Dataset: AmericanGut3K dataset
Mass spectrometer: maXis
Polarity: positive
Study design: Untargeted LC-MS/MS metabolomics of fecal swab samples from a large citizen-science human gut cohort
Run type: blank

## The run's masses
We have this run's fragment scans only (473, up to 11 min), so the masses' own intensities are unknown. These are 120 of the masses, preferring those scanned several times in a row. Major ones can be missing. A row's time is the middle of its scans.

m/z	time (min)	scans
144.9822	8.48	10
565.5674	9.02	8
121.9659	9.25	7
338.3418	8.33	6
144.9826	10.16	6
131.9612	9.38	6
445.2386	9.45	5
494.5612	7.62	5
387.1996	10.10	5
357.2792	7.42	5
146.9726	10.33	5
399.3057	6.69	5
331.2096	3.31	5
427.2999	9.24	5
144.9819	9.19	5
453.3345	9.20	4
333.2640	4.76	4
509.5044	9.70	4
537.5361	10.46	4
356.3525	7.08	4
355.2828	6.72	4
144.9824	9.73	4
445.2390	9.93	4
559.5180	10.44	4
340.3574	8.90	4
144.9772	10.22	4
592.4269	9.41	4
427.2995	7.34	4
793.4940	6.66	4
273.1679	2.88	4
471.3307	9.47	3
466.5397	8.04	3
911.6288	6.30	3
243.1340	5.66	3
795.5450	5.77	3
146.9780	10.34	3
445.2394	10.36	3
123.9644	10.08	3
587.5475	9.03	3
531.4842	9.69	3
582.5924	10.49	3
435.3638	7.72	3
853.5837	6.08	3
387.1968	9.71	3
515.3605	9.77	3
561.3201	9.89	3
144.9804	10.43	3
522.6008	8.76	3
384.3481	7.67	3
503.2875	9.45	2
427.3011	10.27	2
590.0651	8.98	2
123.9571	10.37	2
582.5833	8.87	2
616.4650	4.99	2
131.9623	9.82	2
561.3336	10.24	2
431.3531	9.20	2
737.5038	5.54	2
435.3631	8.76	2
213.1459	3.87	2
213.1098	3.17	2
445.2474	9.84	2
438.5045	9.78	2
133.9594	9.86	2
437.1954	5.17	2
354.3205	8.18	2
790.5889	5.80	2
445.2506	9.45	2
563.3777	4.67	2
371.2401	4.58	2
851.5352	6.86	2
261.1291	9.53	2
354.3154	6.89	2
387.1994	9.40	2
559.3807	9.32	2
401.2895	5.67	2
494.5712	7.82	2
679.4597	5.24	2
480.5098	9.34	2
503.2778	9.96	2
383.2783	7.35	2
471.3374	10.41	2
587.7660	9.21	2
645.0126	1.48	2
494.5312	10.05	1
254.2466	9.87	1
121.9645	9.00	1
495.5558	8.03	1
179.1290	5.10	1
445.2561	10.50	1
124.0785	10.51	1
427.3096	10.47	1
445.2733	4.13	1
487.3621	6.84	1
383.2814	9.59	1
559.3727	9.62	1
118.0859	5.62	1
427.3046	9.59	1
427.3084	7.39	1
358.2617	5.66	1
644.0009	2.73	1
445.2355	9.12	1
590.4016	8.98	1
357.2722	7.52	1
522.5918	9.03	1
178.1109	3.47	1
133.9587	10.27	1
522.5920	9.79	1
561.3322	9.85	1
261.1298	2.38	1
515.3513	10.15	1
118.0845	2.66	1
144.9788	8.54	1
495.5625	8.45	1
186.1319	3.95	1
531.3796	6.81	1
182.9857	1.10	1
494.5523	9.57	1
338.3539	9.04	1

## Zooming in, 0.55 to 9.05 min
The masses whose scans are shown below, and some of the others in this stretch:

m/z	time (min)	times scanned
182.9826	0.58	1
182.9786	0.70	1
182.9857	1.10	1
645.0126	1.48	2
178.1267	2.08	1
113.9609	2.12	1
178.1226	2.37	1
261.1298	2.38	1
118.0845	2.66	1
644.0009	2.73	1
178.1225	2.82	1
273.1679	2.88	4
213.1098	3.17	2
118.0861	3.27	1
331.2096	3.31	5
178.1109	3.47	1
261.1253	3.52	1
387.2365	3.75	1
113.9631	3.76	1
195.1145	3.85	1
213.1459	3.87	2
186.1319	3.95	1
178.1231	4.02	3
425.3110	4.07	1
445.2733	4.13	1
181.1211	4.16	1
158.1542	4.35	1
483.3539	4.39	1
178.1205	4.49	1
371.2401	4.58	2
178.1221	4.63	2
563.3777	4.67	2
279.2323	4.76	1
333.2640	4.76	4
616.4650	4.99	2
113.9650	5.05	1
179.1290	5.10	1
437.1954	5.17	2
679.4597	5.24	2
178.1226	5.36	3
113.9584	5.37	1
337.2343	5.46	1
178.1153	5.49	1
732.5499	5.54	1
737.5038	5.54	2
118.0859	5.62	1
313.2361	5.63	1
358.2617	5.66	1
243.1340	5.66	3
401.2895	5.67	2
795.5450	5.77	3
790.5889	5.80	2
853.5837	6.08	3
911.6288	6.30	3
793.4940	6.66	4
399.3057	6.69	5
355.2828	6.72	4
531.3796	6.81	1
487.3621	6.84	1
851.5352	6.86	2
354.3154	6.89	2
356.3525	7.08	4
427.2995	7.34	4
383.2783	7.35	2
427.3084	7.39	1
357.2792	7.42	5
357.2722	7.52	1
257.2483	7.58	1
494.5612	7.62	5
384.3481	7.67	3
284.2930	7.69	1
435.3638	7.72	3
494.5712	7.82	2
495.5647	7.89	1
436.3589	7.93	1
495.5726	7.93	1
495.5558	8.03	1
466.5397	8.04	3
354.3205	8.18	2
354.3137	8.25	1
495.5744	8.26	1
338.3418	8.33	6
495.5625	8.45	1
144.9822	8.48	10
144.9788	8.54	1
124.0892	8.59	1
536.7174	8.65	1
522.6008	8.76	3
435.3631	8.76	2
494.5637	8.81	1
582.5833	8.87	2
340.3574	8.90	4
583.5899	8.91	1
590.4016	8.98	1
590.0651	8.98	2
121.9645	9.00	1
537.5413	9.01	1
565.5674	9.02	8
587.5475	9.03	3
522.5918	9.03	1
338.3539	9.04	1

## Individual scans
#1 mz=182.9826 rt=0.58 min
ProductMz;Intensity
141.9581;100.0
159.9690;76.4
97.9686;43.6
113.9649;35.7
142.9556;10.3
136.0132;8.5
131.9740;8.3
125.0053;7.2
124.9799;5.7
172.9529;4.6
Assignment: Likely inorganic or metal-containing ion. (p = 0.80)

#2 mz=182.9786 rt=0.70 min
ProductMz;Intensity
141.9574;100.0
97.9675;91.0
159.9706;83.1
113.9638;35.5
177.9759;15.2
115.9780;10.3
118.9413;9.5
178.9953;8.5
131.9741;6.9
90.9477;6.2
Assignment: Likely inorganic or metal-containing ion. (p = 0.80)

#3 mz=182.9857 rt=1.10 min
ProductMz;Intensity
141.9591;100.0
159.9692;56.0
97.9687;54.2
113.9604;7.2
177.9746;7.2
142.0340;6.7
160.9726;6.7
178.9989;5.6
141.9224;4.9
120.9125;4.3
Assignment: Likely inorganic or metal-containing ion. (p = 0.80)

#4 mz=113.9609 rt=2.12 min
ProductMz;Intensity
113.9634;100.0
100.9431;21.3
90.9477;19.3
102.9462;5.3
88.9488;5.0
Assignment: Likely inorganic or metal-containing ion. (p = 0.80)

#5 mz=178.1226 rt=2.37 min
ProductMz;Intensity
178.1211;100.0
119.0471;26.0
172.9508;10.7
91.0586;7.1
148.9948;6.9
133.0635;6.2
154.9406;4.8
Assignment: Ion formula C11H16NO+; adduct and structure open. A better scan would help confirm this.

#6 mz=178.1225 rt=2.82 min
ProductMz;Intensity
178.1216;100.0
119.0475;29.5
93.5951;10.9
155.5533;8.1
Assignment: Ion formula C11H16NO+; adduct and structure open. A better scan would help confirm this.

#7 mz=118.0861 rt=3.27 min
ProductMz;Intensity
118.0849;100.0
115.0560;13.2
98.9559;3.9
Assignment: Ion formula C5H12NO2+; adduct and structure open. A better scan would help confirm this.

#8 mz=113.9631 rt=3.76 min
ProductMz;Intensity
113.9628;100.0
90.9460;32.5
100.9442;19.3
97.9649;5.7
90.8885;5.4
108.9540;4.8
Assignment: Probably not a sample metabolite as such: iron adduct ion, FeC2H4NO+. A better scan would help confirm this. (p = 0.88)

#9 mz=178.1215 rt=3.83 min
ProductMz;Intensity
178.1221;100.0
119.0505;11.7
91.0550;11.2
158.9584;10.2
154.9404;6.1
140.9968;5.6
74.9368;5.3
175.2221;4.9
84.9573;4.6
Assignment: Ion formula C11H16NO+; adduct and structure open. A better scan would help confirm this.

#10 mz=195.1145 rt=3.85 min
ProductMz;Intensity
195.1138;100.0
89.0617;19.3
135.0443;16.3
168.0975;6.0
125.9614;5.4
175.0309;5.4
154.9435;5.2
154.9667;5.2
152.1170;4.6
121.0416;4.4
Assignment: Ion formula probably C8H20O3P+. This spectrum alone may not be enough to confirm it.

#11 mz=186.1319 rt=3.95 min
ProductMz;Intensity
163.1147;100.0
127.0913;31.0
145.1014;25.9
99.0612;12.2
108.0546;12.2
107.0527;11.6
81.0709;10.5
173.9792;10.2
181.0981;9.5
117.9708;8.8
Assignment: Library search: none. Formula: undetermined.

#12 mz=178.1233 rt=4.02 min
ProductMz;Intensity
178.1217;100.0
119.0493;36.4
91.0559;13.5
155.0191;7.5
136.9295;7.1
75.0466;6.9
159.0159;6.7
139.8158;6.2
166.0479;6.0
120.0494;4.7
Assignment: Ion formula probably C11H16NO+.

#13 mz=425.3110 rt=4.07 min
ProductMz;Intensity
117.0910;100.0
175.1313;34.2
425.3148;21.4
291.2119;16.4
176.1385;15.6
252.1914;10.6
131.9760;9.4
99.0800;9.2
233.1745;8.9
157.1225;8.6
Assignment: Likely PPG (7), CC(O)COC(C)COC(C)COC(C)COC(C)COC(C)COC(C)CO (C21H44O8, [M+H]+). (p = 0.83).
Peak assignments:
99.0800 = C6H11O+
117.0910 = C6H13O2+
157.1225 = C9H17O2+
233.1745 = C12H25O4+
425.3148 = C21H45O8+ (precursor)
Candidates for C21H44O8 [M+H]+, with the chance of each:
PPG (7), CC(O)COC(C)COC(C)COC(C)COC(C)COC(C)COC(C)CO, p=0.83
CC(O)COCC(C)OCC(C)OCC(C)OCC(C)OCC(C)OCC(C)O, p=0.11
none of these, p=0.06

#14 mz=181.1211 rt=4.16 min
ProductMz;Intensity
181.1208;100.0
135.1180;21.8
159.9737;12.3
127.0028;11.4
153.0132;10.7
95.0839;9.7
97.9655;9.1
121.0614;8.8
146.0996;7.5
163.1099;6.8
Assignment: Ion formula C11H17O2+; adduct and structure open. A better scan would help confirm this.

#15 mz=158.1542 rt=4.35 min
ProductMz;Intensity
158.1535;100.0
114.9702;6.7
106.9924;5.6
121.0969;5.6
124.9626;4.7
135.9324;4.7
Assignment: Ion formula probably C9H20NO+.

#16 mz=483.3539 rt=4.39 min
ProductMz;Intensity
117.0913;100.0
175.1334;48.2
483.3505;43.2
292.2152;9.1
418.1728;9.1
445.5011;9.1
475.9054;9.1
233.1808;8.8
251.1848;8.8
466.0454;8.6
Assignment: Likely PPG (8), CC(O)COC(C)COC(C)COC(C)COC(C)COC(C)COC(C)COC(C)CO (C24H50O9, [M+H]+). (p = 0.83).
Peak assignments:
117.0913 = C6H13O2+
175.1334 = C9H19O3+
251.1848 = C12H27O5+
483.3505 = C24H51O9+ (precursor)
Candidates for C24H50O9 [M+H]+, with the chance of each:
PPG (8), CC(O)COC(C)COC(C)COC(C)COC(C)COC(C)COC(C)COC(C)CO, p=0.83
none of these, p=0.17

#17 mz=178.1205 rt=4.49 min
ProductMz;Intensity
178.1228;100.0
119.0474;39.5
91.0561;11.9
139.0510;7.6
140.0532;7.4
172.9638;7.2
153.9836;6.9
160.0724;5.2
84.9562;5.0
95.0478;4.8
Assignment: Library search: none. Formula: undetermined. Losses from the precursor: C3H9N to 119.0474.

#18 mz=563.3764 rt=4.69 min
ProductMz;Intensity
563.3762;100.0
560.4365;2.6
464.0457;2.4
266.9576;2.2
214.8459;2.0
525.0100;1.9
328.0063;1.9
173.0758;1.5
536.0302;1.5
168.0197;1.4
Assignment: Ion formula probably C27H56NaO10+. This ion alone may not settle the call.

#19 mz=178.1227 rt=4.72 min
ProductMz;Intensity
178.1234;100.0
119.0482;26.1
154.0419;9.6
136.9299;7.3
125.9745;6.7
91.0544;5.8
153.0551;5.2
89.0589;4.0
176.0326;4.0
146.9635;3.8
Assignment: Ion formula C11H16NO+; adduct and structure open.

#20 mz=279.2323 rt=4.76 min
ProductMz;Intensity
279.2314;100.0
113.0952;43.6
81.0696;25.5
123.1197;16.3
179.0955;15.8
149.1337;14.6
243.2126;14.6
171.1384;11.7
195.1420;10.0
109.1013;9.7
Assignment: Ion formula C18H31O2+; adduct and structure open.

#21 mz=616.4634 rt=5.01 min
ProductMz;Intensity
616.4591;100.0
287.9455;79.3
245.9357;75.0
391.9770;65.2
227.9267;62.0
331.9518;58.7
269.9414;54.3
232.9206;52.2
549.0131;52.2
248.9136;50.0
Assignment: Ion formula probably C30H66NO11+. A better scan would help confirm this. Much of the strong signal is not assigned to this ion.

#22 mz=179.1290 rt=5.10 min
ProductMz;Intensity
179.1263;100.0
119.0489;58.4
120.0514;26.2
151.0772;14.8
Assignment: Ion formula probably C8H20NOS+. The selected precursor is its M+1 isotope peak.

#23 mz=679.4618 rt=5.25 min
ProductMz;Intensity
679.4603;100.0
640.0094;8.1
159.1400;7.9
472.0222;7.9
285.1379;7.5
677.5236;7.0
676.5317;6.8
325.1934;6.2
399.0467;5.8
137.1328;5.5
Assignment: Ion formula probably C33H68NaO12+. This ion alone may not settle the call.

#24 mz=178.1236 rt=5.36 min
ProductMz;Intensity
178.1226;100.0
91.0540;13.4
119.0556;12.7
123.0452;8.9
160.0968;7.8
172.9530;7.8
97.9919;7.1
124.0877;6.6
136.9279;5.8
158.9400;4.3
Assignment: Ion formula C11H16NO+; adduct and structure open. A better scan would help confirm this.

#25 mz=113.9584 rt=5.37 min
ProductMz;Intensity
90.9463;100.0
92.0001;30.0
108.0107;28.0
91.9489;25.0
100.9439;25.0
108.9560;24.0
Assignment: Likely inorganic or metal-containing ion. (p = 0.80)

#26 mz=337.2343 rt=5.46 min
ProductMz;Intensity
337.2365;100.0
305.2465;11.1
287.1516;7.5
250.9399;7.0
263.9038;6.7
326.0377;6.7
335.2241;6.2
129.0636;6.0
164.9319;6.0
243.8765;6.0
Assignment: Ion formula probably C18H34NaO4+. A better scan would help confirm this.

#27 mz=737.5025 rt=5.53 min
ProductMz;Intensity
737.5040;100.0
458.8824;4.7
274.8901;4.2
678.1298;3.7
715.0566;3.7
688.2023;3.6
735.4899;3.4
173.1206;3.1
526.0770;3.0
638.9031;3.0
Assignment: Ion formula C36H74NaO13+; adduct and structure open. This ion alone may not settle the call.

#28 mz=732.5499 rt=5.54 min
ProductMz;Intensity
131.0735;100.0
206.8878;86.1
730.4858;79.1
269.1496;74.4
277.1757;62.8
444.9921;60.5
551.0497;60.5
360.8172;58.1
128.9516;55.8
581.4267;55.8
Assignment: Ion formula probably C36H78NO13+. A better scan would help confirm this. Much of the strong signal is not assigned to this ion.

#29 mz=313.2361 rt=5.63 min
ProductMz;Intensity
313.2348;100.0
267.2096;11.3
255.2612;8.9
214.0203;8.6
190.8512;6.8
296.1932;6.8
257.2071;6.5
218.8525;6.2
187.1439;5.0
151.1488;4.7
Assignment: Ion formula probably C18H33O4+. A better scan would help confirm this.

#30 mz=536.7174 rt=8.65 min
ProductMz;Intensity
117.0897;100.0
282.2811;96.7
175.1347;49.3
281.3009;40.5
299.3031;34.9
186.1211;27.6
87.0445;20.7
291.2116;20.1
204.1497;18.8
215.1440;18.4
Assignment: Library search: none. Formula: undetermined. By mass alone: 87.0445 C4H7O2+.

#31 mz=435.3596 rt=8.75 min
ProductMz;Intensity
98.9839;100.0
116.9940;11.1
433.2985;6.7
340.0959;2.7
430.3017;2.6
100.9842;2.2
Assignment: [M+H]+ of C24H51O4P; best candidate, uncertain: Tris(2-ethylhexyl)phosphate, CCCCC(CC)COP(=O)(OCC(CC)CCCC)OCC(CC)CCCC. A better scan would help confirm this. (p = 0.62).
Peak assignments:
98.9839 = H4O4P+
Candidates for C24H51O4P [M+H]+, with the chance of each:
Tris(2-ethylhexyl)phosphate, CCCCC(CC)COP(=O)(OCC(CC)CCCC)OCC(CC)CCCC, p=0.62
dodecyl dihexyl phosphate, CCCCCCCCCCCCOP(=O)(OCCCCCC)OCCCCCC, p=0.07
trioctyl phosphate, CCCCCCCCOP(=O)(OCCCCCCCC)OCCCCCCCC, p=0.05
didodecyl hydrogen phosphate, CCCCCCCCCCCCOP(=O)(O)OCCCCCCCCCCCC, p=0.03
none of these, p=0.23

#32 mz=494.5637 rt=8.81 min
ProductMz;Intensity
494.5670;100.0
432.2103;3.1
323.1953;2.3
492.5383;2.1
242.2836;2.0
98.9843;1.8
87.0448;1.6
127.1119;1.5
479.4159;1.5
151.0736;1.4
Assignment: Ion formula probably C34H72N+. A better scan would help confirm this.

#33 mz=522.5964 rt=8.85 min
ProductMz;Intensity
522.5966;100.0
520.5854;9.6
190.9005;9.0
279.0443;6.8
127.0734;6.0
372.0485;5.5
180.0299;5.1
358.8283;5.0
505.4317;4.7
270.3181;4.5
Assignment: Ion formula probably C36H76N+.

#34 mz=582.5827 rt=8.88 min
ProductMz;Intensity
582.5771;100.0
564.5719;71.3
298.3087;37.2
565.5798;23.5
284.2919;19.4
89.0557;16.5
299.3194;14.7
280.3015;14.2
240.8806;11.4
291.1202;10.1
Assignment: Likely the lipid Cer 37:0;O2 (C37H75NO3, [M+H]+). (p = 0.75).
Peak assignments:
298.3087 = C19H40NO+
564.5719 = C37H74NO2+ loss of H2O
582.5771 = C37H76NO3+ (precursor)

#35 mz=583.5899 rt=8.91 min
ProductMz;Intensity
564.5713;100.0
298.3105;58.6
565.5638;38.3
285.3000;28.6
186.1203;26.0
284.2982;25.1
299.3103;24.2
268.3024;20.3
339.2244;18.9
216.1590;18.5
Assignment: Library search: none. Formula: undetermined.

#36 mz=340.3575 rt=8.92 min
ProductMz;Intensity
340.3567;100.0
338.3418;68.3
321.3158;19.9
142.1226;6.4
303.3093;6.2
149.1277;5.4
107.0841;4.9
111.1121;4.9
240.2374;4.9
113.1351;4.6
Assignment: Ion formula probably C22H46NO+.

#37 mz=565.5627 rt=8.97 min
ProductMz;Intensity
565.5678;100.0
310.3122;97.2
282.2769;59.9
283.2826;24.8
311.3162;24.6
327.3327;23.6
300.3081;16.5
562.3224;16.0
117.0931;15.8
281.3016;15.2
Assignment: Ion formula probably C36H73N2O2+. A better scan would help confirm this.

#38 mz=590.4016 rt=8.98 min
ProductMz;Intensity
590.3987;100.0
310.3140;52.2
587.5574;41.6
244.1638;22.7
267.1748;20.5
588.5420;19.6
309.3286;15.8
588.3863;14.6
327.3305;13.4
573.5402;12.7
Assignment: Ion formula probably C32H57NNaO7+. This ion alone may not settle the call.

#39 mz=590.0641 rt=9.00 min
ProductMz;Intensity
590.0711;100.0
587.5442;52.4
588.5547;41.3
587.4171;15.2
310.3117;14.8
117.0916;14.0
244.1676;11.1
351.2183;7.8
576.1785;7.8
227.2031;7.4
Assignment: Likely inorganic or metal-containing ion. A better scan would help confirm this. (p = 0.75)

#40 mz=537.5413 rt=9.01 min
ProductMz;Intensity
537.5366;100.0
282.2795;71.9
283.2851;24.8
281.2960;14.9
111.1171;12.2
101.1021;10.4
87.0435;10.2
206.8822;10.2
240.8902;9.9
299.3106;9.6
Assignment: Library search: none. Formula: undetermined. By mass alone: 111.1171 C8H15+, 87.0435 C4H7O2+.

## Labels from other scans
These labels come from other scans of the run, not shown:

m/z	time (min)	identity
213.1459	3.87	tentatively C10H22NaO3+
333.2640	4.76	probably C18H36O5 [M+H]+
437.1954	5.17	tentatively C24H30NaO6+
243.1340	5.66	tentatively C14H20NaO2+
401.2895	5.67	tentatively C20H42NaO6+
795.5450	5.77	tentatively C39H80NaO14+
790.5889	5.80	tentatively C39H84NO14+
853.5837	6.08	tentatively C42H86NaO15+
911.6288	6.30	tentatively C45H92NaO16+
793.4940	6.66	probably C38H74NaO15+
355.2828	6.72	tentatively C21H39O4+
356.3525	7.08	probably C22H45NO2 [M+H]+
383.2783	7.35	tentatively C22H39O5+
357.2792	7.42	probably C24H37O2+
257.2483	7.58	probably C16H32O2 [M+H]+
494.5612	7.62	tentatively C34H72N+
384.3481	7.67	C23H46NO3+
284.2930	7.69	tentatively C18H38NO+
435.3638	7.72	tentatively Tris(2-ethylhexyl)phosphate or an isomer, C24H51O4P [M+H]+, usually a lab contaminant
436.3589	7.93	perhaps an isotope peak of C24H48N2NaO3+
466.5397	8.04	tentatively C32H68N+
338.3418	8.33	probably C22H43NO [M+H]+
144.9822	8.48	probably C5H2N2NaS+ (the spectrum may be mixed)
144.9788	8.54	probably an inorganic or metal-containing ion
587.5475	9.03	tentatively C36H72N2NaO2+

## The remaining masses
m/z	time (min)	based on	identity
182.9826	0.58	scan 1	probably an inorganic or metal-containing ion
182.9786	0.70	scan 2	probably an inorganic or metal-containing ion
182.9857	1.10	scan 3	probably an inorganic or metal-containing ion
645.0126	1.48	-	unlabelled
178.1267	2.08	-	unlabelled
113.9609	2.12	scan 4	probably an inorganic or metal-containing ion
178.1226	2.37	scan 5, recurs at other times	probably C11H16NO+ (perhaps background, or a peak's tail)
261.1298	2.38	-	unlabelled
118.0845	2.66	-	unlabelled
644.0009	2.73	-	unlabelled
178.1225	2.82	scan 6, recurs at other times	probably C11H16NO+ (perhaps background, or a peak's tail)
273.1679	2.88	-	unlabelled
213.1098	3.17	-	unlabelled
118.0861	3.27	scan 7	probably C5H12NO2+
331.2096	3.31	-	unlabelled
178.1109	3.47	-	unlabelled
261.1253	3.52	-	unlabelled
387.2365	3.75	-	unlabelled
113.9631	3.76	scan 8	probably an iron adduct ion
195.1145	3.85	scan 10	tentatively C8H20O3P+
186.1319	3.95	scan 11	unlabelled
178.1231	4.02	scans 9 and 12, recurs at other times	probably C11H16NO+ (perhaps background, or a peak's tail)
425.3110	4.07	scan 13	likely PPG (7), C21H44O8 [M+H]+, usually a lab contaminant
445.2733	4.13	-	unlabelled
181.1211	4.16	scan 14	probably C11H17O2+
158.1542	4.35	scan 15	tentatively C9H20NO+
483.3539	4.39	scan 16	likely PPG (8), C24H50O9 [M+H]+, usually a lab contaminant
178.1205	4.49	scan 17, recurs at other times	unlabelled (perhaps background, or a peak's tail)
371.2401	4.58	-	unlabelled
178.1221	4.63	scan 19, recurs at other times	probably C11H16NO+ (perhaps background, or a peak's tail)
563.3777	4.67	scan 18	tentatively C27H56NaO10+
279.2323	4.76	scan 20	probably C18H31O2+
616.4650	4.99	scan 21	tentatively C30H66NO11+ (the spectrum may be mixed)
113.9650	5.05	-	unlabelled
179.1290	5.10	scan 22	perhaps an isotope peak of C8H20NOS+
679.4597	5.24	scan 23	tentatively C33H68NaO12+
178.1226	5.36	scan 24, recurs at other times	probably C11H16NO+ (perhaps background, or a peak's tail)
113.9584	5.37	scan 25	probably an inorganic or metal-containing ion
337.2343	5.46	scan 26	tentatively C18H34NaO4+
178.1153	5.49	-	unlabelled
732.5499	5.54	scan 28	tentatively C36H78NO13+ (the spectrum may be mixed)
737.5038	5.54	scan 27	probably C36H74NaO13+
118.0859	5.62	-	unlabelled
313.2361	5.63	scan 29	tentatively C18H33O4+
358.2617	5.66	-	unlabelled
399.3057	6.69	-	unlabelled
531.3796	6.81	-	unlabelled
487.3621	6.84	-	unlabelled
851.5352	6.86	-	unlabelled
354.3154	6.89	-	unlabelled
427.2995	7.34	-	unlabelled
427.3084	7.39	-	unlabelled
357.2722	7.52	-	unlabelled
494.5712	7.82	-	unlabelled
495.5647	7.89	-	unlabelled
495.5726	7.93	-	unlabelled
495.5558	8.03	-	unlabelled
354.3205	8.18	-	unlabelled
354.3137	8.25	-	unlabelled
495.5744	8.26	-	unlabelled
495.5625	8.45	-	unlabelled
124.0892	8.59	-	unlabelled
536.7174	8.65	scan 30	unlabelled
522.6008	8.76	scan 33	tentatively C36H76N+
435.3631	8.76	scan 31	tentatively Tris(2-ethylhexyl)phosphate, C24H51O4P [M+H]+, usually a lab contaminant
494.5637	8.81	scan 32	tentatively C34H72N+
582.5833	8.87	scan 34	likely Cer 37:0;O2, C37H75NO3 [M+H]+
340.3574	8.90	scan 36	tentatively C22H46NO+
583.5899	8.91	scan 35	unlabelled
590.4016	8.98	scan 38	tentatively C32H57NNaO7+
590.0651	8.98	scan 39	probably an inorganic or metal-containing ion
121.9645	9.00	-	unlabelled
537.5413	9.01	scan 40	unlabelled
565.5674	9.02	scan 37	tentatively C36H73N2O2+
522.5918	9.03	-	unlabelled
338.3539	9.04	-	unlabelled